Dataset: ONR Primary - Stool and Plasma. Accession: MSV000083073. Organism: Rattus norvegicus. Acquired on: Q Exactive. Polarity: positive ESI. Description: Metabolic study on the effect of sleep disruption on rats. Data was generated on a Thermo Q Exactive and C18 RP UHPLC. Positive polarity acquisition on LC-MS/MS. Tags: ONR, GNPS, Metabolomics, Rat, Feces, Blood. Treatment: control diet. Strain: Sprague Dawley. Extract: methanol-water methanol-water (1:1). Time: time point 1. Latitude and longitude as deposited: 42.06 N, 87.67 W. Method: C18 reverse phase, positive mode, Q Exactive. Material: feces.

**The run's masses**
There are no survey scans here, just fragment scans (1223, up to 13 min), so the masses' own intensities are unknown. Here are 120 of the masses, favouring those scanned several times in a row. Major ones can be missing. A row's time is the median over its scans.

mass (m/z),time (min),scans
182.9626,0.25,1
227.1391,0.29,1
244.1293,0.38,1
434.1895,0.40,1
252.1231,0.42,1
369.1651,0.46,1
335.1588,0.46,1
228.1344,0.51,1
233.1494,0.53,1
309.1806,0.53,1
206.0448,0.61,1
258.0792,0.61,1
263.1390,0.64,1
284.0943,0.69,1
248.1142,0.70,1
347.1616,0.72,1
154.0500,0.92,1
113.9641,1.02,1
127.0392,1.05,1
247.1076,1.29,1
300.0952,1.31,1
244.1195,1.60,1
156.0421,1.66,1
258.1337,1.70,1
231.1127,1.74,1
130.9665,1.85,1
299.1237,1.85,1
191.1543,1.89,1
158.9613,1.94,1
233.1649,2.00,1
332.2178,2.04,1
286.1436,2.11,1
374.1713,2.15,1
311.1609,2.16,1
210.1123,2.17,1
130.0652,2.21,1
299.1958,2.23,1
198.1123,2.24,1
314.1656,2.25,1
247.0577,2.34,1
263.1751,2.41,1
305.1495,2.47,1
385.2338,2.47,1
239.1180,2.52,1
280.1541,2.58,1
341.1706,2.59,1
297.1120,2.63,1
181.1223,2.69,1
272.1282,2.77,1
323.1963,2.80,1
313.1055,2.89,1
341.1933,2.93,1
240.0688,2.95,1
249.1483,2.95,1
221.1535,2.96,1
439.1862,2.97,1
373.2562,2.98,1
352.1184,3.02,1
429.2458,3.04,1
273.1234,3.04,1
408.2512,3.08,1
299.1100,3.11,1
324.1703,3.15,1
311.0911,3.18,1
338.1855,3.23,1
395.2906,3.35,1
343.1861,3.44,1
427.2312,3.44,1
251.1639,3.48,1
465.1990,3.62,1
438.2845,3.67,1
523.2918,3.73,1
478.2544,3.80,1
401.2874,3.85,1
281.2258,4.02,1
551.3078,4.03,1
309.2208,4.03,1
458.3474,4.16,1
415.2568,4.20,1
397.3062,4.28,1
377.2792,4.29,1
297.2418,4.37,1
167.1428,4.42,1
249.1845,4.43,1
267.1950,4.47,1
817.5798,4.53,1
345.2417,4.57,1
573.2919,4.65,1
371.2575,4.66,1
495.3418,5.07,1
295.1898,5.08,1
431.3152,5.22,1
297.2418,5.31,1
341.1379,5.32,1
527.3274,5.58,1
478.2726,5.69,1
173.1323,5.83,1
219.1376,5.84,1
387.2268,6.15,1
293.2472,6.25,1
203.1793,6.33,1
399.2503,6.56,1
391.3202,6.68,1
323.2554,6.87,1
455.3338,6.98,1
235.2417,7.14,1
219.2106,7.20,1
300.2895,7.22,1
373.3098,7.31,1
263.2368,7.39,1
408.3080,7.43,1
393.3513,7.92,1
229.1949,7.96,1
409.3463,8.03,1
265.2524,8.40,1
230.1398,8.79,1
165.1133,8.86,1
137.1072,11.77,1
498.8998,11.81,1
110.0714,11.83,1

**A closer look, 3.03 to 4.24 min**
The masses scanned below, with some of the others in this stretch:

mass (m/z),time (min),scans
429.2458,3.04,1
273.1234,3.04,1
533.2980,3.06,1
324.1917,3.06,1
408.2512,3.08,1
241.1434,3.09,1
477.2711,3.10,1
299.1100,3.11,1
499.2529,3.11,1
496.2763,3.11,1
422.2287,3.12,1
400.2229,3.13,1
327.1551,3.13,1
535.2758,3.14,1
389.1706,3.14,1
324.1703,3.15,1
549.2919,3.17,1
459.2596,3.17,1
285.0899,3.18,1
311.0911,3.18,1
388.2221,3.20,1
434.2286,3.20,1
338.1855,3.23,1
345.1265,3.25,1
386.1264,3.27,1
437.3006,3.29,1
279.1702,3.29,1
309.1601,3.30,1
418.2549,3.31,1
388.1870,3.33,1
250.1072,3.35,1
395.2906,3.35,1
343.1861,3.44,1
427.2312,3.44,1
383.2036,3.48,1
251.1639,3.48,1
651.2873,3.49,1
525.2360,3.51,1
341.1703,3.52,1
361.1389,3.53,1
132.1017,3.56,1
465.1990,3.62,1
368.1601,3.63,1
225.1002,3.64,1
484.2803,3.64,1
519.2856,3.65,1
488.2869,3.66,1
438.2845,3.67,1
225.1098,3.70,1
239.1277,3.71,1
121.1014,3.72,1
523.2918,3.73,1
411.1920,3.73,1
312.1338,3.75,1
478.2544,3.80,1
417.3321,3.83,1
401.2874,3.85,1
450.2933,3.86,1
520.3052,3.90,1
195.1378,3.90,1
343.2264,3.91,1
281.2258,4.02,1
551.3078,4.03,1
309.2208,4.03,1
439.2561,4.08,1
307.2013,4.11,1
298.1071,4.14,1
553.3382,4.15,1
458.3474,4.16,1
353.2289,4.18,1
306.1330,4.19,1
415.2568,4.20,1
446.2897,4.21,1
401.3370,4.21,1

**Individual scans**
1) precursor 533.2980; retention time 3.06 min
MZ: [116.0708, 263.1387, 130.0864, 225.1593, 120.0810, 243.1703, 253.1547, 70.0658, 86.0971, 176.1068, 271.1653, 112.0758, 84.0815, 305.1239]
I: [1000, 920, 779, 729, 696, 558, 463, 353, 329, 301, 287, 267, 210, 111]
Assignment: Ion C27H41N4O7+, likely [M+H]+ of C27H40N4O7; structure open. Estimated probability 0.95.
Fragment ions: m/z 305.1239 C14H17N4O4+; m/z 271.1653 C13H23N2O4+; m/z 263.1387 C14H19N2O3+; m/z 253.1547 C13H21N2O3+; m/z 243.1703 C12H23N2O3+; m/z 225.1593 C12H21N2O2+; m/z 176.1068 C11H14NO+; m/z 130.0864 C6H12NO2+; m/z 120.0810 C8H10N+; m/z 116.0708 C5H10NO2+; m/z 112.0758 C6H10NO+; m/z 86.0971 C5H12N+; m/z 84.0815 C5H10N+; m/z 70.0658 C4H8N+

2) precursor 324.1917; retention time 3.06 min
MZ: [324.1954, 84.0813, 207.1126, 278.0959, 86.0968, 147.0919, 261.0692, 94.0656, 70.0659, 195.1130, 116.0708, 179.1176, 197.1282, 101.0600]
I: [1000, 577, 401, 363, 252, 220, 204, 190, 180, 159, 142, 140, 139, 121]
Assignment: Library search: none. No confident formula. Small ions: 147.0919 C9H11N2+, 116.0708 C5H10NO2+, 101.0600 C5H9O2+, 94.0656 C6H8N+, 86.0968 C5H12N+, 84.0813 C5H10N+, 70.0659 C4H8N+.

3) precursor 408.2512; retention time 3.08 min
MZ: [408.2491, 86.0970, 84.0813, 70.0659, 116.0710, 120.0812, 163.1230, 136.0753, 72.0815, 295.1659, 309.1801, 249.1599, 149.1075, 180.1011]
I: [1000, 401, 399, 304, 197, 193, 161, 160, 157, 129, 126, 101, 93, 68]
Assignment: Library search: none. No confident formula. Small ions: 163.1230 C10H15N2+, 149.1075 C9H13N2+, 120.0812 C8H10N+, 116.0710 C5H10NO2+, 86.0970 C5H12N+, 84.0813 C5H10N+, 72.0815 C4H10N+, 70.0659 C4H8N+.

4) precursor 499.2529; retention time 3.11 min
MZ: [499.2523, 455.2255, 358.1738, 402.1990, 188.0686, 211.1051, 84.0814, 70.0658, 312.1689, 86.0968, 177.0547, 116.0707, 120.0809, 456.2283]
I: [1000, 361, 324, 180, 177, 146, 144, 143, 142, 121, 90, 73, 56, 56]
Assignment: Ion C24H36N4NaO6+, likely [M+Na]+ of C24H36N4O6; structure open. Estimated probability 0.97.
Fragment ions: m/z 499.2523 precursor; m/z 455.2255 C22H32N4NaO5+; m/z 402.1990 C19H29N3NaO5+; m/z 358.1738 C17H25N3NaO4+; m/z 312.1689 C16H23N3NaO2+; m/z 188.0686 C9H11NNaO2+; m/z 177.0547 C10H9O3+; m/z 120.0809 C8H10N+; m/z 116.0707 C5H10NO2+; m/z 86.0968 C5H12N+; m/z 84.0814 C5H10N+; m/z 70.0658 C4H8N+
Structure candidates for C24H36N4O6 [M+Na]+, most likely first: CCC(C)C(NC(=O)C(N)C(C)O)C(=O)NC(Cc1ccccc1)C(=O)N1CCCC1C(=O)O (in silico), p=9%; CC(C)CC(NC(=O)C(N)C(C)O)C(=O)NC(Cc1ccccc1)C(=O)N1CCCC1C(=O)O (in silico), p=5%; something else, p=86%

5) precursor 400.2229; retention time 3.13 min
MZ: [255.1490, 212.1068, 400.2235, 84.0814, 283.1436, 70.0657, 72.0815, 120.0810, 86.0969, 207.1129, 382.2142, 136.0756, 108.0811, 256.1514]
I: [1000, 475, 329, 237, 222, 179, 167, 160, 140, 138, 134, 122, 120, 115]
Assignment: C22H30N3O4+ fits the precursor's mass; [M+H]+ of C22H29N3O4. Structure not assigned.
Fragment ions: m/z 400.2235 precursor; m/z 382.2142 C22H28N3O3+; m/z 283.1436 C17H19N2O2+; m/z 255.1490 C16H19N2O+; m/z 212.1068 C14H14NO+; m/z 207.1129 C11H15N2O2+; m/z 136.0756 C8H10NO+; m/z 120.0810 C8H10N+; m/z 108.0811 C7H10N+; m/z 86.0969 C5H12N+; m/z 84.0814 C5H10N+; m/z 72.0815 C4H10N+; m/z 70.0657 C4H8N+

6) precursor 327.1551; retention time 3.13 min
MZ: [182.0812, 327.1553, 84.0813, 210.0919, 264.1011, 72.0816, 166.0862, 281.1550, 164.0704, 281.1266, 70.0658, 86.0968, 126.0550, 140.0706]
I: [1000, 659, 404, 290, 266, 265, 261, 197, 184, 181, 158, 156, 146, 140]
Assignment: Tentative composition C15H23N2O6+. Estimated probability 0.69. Class: Carboxylic acids and derivatives.
Fragment ions: m/z 327.1553 precursor; m/z 281.1266 C14H19NO5+•; m/z 210.0919 C14H12NO+; m/z 182.0812 C9H12NO3+; m/z 166.0862 C9H12NO2+; m/z 164.0704 C9H10NO2+; m/z 140.0706 C7H10NO2+; m/z 126.0550 C6H8NO2+; m/z 86.0968 C5H12N+; m/z 84.0813 C5H10N+; m/z 72.0816 C4H10N+; m/z 70.0658 C4H8N+

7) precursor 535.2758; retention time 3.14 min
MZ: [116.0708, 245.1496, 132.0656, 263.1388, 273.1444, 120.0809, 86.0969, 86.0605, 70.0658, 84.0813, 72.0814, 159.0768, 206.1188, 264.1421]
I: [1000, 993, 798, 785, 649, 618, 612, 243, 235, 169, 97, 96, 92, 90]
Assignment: Ion C26H39N4O8+, likely [M+H]+ of C26H38N4O8; structure open. Estimated probability 0.94.
Fragment ions: m/z 273.1444 C12H21N2O5+; m/z 263.1388 C14H19N2O3+; m/z 245.1496 C11H21N2O4+; m/z 206.1188 C12H16NO2+; m/z 159.0768 C6H11N2O3+; m/z 132.0656 C5H10NO3+; m/z 120.0809 C8H10N+; m/z 116.0708 C5H10NO2+; m/z 86.0969 C5H12N+; m/z 86.0605 C4H8NO+; m/z 84.0813 C5H10N+; m/z 72.0814 C4H10N+; m/z 70.0658 C4H8N+

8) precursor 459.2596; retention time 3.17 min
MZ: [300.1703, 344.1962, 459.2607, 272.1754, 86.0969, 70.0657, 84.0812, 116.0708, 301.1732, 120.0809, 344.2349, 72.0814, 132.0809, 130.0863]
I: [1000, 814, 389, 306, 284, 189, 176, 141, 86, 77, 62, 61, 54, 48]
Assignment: The ion is C24H35N4O5+. This ion alone may not settle the call. Estimated probability 0.93.
Fragment ions: m/z 459.2607 precursor; m/z 344.2349 C20H30N3O2+; m/z 344.1962 C19H26N3O3+; m/z 300.1703 C17H22N3O2+; m/z 272.1754 C16H22N3O+; m/z 132.0809 C9H10N+; m/z 130.0863 C6H12NO2+; m/z 120.0809 C8H10N+; m/z 116.0708 C5H10NO2+; m/z 86.0969 C5H12N+; m/z 84.0812 C5H10N+; m/z 72.0814 C4H10N+; m/z 70.0657 C4H8N+

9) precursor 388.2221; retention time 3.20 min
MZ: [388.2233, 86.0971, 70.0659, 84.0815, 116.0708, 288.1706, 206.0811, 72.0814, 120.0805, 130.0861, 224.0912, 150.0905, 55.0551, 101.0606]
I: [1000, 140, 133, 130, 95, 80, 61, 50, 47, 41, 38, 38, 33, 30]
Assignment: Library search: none. Ranked ion formulas (unconfirmed): C21H30N3O4+ 0.27. Small ions: 120.0805 C8H10N+, 116.0708 C5H10NO2+, 101.0606 C5H9O2+, 86.0971 C5H12N+, 84.0815 C5H10N+, 72.0814 C4H10N+, 70.0659 C4H8N+.

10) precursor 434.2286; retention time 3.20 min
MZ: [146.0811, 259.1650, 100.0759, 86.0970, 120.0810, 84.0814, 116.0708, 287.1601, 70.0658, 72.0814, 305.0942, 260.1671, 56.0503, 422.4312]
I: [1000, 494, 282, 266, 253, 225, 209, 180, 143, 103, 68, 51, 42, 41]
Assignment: Tentative composition C22H32N3O6+. This ion alone may not settle the call. Estimated probability 0.57.
Fragment ions: m/z 287.1601 C13H23N2O5+; m/z 259.1650 C12H23N2O4+; m/z 146.0811 C6H12NO3+; m/z 120.0810 C8H10N+; m/z 116.0708 C5H10NO2+; m/z 100.0759 C5H10NO+; m/z 86.0970 C5H12N+; m/z 84.0814 C5H10N+; m/z 72.0814 C4H10N+; m/z 70.0658 C4H8N+; m/z 56.0503 C3H6N+

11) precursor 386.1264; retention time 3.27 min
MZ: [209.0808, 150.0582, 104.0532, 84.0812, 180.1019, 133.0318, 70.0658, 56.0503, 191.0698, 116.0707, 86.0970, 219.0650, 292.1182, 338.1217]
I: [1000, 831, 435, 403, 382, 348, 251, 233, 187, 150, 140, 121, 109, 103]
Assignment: Ion C17H24NO7S+, likely [M+H]+ of C17H23NO7S; structure open. Estimated probability 0.96. Class: Carboxylic acids and derivatives.
Fragment ions: m/z 292.1182 C15H18NO5+; m/z 219.0650 C12H11O4+; m/z 209.0808 C11H13O4+; m/z 191.0698 C11H11O3+; m/z 180.1019 C10H14NO2+; m/z 150.0582 C5H12NO2S+; m/z 133.0318 C5H9O2S+; m/z 116.0707 C5H10NO2+; m/z 104.0532 C4H10NS+; m/z 86.0970 C5H12N+; m/z 84.0812 C5H10N+; m/z 70.0658 C4H8N+; m/z 56.0503 C3H6N+

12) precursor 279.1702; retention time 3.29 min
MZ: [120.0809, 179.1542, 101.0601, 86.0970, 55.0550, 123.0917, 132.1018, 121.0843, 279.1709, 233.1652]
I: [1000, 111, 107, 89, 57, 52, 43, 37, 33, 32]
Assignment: C15H22N2O3, [M+H]+: H-Phe-Leu-OH or an isomer (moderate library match). CC(C)CC(NC(=O)C(N)Cc1ccccc1)C(=O)O The isomer Phenylalanylisoleucine (CCC(C)C(NC(=O)C(N)Cc1ccccc1)C(=O)O) fits about as well. Compound class: Organic acids and derivatives / Carboxylic acids and derivatives.
Fragment ions: m/z 279.1709 precursor; m/z 233.1652 C14H21N2O+; m/z 132.1018 C6H14NO2+; m/z 120.0809 C8H10N+; m/z 86.0970 C5H12N+

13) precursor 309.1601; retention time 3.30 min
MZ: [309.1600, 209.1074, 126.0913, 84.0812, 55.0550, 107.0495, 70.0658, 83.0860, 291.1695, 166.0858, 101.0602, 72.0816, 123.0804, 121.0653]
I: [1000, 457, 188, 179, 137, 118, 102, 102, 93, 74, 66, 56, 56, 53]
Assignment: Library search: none. Ranked ion formulas (unconfirmed): C19H21N2O2+ 0.31. Small ions: 123.0804 C8H11O+, 121.0653 C8H9O+, 107.0495 C7H7O+, 101.0602 C5H9O2+, 84.0812 C5H10N+, 83.0860 C6H11+, 72.0816 C4H10N+, 70.0658 C4H8N+, 55.0550 C4H7+.

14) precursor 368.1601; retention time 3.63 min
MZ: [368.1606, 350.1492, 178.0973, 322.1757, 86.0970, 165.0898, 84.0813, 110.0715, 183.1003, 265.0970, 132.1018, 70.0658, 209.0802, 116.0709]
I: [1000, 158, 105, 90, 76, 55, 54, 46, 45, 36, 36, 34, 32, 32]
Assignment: Ion C20H22N3O4+, likely [M+H]+ of C20H21N3O4; structure open. Estimated probability 0.85.
Fragment ions: m/z 368.1606 precursor; m/z 350.1492 C20H20N3O3+; m/z 265.0970 C16H13N2O2+; m/z 209.0802 C9H11N3O3+•; m/z 183.1003 C8H13N3O2+•; m/z 178.0973 C9H12N3O+; m/z 165.0898 C8H11N3O+•; m/z 132.1018 C6H14NO2+; m/z 116.0709 C5H10NO2+; m/z 110.0715 C5H8N3+; m/z 86.0970 C5H12N+; m/z 84.0813 C5H10N+; m/z 70.0658 C4H8N+
Structure candidates for C20H21N3O4 [M+H]+, most likely first: Fradafiban, N=C(N)c1ccc(-c2ccc(OCC3CC(CC(=O)O)C(=O)N3)cc2)cc1, p=28%; something else, p=72%

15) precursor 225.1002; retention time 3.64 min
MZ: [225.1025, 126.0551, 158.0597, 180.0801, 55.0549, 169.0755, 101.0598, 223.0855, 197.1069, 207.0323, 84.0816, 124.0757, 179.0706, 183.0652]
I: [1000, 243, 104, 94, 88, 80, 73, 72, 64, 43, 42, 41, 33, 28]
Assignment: Tentative composition C14H13N2O+.

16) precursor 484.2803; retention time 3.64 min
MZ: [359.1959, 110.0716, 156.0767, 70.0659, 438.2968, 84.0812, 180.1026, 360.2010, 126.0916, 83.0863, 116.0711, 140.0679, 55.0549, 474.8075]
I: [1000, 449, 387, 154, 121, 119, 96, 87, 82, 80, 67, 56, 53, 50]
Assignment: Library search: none. Ranked ion formulas (unconfirmed): C27H38N3O5+ 0.26. Small ions: 156.0767 C6H10N3O2+, 126.0916 C7H12NO+, 116.0711 C5H10NO2+, 110.0716 C5H8N3+, 84.0812 C5H10N+, 83.0863 C6H11+, 70.0659 C4H8N+, 55.0549 C4H7+.

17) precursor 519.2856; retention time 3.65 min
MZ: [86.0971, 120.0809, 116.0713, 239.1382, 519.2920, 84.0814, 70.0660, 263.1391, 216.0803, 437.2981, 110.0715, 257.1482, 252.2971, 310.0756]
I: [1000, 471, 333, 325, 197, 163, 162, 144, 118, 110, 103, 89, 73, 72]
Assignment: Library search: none. No confident formula. Small ions: 120.0809 C8H10N+, 116.0713 C5H10NO2+, 110.0715 C5H8N3+, 86.0971 C5H12N+, 84.0814 C5H10N+.

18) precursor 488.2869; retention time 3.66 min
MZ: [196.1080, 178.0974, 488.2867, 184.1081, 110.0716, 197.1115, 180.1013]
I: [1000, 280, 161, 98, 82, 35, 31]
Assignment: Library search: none. Ranked ion formulas (unconfirmed): C25H38N5O5+ 0.11. Small ions: 110.0716 C5H8N3+.

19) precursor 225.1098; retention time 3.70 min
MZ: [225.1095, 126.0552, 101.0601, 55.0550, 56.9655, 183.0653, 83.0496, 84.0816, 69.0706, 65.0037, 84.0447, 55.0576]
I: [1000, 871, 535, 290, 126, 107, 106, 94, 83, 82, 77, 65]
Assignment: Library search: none. No confident formula. Small ions: 101.0601 C5H9O2+, 83.0496 C5H7O+, 69.0706 C5H9+.

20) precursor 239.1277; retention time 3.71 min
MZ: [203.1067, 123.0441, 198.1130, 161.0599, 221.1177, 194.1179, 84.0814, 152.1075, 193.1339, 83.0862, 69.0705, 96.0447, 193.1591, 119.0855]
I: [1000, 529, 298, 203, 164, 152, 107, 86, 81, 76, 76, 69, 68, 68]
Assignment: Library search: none. No confident formula. Neutral losses: H2O to 221.1177, 2 H2O to 203.1067. Small ions: 123.0441 C7H7O2+, 119.0855 C9H11+, 84.0814 C5H10N+, 83.0862 C6H11+, 69.0705 C5H9+.

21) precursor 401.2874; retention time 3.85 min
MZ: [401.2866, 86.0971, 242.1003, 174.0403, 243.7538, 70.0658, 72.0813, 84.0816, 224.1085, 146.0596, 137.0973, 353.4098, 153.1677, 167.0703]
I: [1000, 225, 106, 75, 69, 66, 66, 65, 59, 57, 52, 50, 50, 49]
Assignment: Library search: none. No confident formula. Small ions: 86.0971 C5H12N+, 84.0816 C5H10N+, 72.0813 C4H10N+, 70.0658 C4H8N+.

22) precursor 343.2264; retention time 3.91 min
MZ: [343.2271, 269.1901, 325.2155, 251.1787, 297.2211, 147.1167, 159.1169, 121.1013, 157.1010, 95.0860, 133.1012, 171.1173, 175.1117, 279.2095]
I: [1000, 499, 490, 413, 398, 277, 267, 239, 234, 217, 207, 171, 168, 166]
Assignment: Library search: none. No confident formula. Neutral losses: CH2O2 to 297.2211. Small ions: 171.1173 C13H15+, 159.1169 C12H15+, 157.1010 C12H13+, 147.1167 C11H15+, 133.1012 C10H13+, 121.1013 C9H13+, 95.0860 C7H11+.

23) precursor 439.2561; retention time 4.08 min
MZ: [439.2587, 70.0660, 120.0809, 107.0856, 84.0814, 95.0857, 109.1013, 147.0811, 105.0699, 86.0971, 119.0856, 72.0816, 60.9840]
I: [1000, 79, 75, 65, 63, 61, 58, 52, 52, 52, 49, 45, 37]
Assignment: Tentative composition C24H36N2NaO4+. This ion alone may not settle the call. Estimated probability 0.56.
Fragment ions: m/z 439.2587 precursor; m/z 147.0811 C10H11O+; m/z 120.0809 C8H10N+; m/z 119.0856 C9H11+; m/z 109.1013 C8H13+; m/z 107.0856 C8H11+; m/z 105.0699 C8H9+; m/z 95.0857 C7H11+; m/z 86.0971 C5H12N+; m/z 84.0814 C5H10N+; m/z 72.0816 C4H10N+; m/z 70.0660 C4H8N+

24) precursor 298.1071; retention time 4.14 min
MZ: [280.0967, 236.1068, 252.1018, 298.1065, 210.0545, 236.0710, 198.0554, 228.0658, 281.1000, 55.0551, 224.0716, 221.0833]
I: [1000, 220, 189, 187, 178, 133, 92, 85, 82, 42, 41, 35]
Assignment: Ion C17H16NO4+, likely [M+H]+ of C17H15NO4; structure open. Estimated probability 0.98. Class: Isoquinolines and derivatives.
Fragment ions: m/z 298.1065 precursor; m/z 280.0967 C17H14NO3+; m/z 252.1018 C16H14NO2+; m/z 236.1068 C16H14NO+; m/z 236.0710 C15H10NO2+; m/z 228.0658 C13H10NO3+; m/z 224.0716 C14H10NO2+; m/z 210.0545 C13H8NO2+; m/z 198.0554 C12H8NO2+; m/z 55.0551 C4H7+
Structure candidates for C17H15NO4 [M+H]+, most likely first: O=C(O)CCCCN1C(=O)c2cccc3cccc(c23)C1=O (in silico), p=20%; something else, p=80%

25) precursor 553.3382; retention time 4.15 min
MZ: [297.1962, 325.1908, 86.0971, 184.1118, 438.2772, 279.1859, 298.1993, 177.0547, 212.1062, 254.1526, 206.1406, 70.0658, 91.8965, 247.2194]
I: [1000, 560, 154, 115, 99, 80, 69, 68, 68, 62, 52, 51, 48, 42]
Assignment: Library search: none. No confident formula. Small ions: 86.0971 C5H12N+, 70.0658 C4H8N+.

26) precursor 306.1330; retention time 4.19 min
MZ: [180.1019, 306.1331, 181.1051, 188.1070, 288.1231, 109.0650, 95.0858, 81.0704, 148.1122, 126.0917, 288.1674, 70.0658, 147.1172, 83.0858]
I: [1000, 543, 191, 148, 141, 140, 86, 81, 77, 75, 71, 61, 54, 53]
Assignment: Tentative composition C16H20NO5+. Estimated probability 0.51.
Fragment ions: m/z 306.1331 precursor; m/z 288.1231 C16H18NO4+; m/z 188.1070 C12H14NO+; m/z 180.1019 C10H14NO2+; m/z 148.1122 C10H14N+; m/z 147.1172 C11H15+; m/z 126.0917 C7H12NO+; m/z 109.0650 C7H9O+; m/z 95.0858 C7H11+; m/z 83.0858 C6H11+; m/z 81.0704 C6H9+; m/z 70.0658 C4H8N+

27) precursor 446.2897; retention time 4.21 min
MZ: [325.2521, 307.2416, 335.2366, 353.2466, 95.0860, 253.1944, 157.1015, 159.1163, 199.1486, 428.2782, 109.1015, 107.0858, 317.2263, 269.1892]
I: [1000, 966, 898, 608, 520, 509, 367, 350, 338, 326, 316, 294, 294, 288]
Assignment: The ion is C26H40NO5+. Estimated probability 0.99. Class: Steroids and steroid derivatives.
Fragment ions: m/z 353.2466 C24H33O2+; m/z 335.2366 C24H31O+; m/z 325.2521 C23H33O+; m/z 317.2263 C24H29+; m/z 307.2416 C23H31+; m/z 199.1486 C15H19+; m/z 159.1163 C12H15+; m/z 157.1015 C12H13+; m/z 109.1015 C8H13+; m/z 107.0858 C8H11+; m/z 95.0860 C7H11+

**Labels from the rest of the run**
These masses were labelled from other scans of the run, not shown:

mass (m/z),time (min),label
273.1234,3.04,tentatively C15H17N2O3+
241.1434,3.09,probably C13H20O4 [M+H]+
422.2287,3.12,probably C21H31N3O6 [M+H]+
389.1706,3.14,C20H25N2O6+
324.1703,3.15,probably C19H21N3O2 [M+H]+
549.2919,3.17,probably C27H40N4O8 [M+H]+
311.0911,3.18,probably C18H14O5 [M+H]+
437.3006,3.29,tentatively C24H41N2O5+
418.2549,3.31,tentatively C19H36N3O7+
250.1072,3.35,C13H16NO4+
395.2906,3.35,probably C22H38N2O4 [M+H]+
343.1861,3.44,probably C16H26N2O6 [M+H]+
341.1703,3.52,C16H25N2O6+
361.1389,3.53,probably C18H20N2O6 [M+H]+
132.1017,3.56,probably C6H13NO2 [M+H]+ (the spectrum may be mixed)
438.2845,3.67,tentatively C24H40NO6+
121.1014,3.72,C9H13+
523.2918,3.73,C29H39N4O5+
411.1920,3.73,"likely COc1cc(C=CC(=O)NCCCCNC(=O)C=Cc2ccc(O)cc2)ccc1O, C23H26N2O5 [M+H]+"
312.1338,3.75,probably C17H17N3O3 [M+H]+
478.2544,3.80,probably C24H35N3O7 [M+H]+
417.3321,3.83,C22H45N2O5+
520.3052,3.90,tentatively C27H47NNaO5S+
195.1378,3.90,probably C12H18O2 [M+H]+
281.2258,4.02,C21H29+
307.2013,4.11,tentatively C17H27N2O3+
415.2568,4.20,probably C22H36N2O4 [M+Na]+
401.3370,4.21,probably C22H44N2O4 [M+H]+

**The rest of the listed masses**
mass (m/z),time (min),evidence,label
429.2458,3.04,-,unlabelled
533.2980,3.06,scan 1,probably C27H40N4O7 [M+H]+
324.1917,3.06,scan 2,unlabelled
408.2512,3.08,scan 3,unlabelled
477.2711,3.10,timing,probably [M+H]+ of the molecule that gives 499.2529 (C24H36N4O6)
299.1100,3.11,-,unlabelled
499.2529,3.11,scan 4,probably C24H36N4O6 [M+Na]+
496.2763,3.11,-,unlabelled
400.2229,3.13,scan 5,probably C22H29N3O4 [M+H]+
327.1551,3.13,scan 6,tentatively C15H23N2O6+
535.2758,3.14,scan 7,probably C26H38N4O8 [M+H]+
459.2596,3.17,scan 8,probably C24H35N4O5+
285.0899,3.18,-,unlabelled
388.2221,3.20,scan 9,unlabelled
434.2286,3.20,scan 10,tentatively C22H32N3O6+
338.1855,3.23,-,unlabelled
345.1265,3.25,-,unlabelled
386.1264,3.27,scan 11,probably C17H23NO7S [M+H]+
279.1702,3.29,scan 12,"tentatively H-Phe-Leu-OH or an isomer, C15H22N2O3 [M+H]+"
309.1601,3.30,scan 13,unlabelled
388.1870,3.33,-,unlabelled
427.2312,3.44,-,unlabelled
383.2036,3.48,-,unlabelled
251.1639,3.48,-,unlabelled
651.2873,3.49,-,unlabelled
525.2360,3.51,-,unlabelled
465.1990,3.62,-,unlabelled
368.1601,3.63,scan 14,probably C20H21N3O4 [M+H]+
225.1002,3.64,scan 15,tentatively C14H13N2O+
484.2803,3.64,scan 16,unlabelled
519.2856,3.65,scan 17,unlabelled
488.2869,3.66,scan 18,unlabelled
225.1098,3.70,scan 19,unlabelled
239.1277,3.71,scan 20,unlabelled
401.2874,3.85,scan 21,unlabelled
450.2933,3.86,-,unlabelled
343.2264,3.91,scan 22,unlabelled
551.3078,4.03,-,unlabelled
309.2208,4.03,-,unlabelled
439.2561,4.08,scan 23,tentatively C24H36N2NaO4+
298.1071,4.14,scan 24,probably C17H15NO4 [M+H]+
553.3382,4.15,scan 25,unlabelled
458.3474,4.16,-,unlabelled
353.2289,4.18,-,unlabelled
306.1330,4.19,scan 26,tentatively C16H20NO5+
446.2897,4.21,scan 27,C26H40NO5+

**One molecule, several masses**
- At 3.11 min, 2 masses probably come from one molecule, C24H36N4O6: 499.2529 [M+Na]+ and 477.2711 [M+H]+.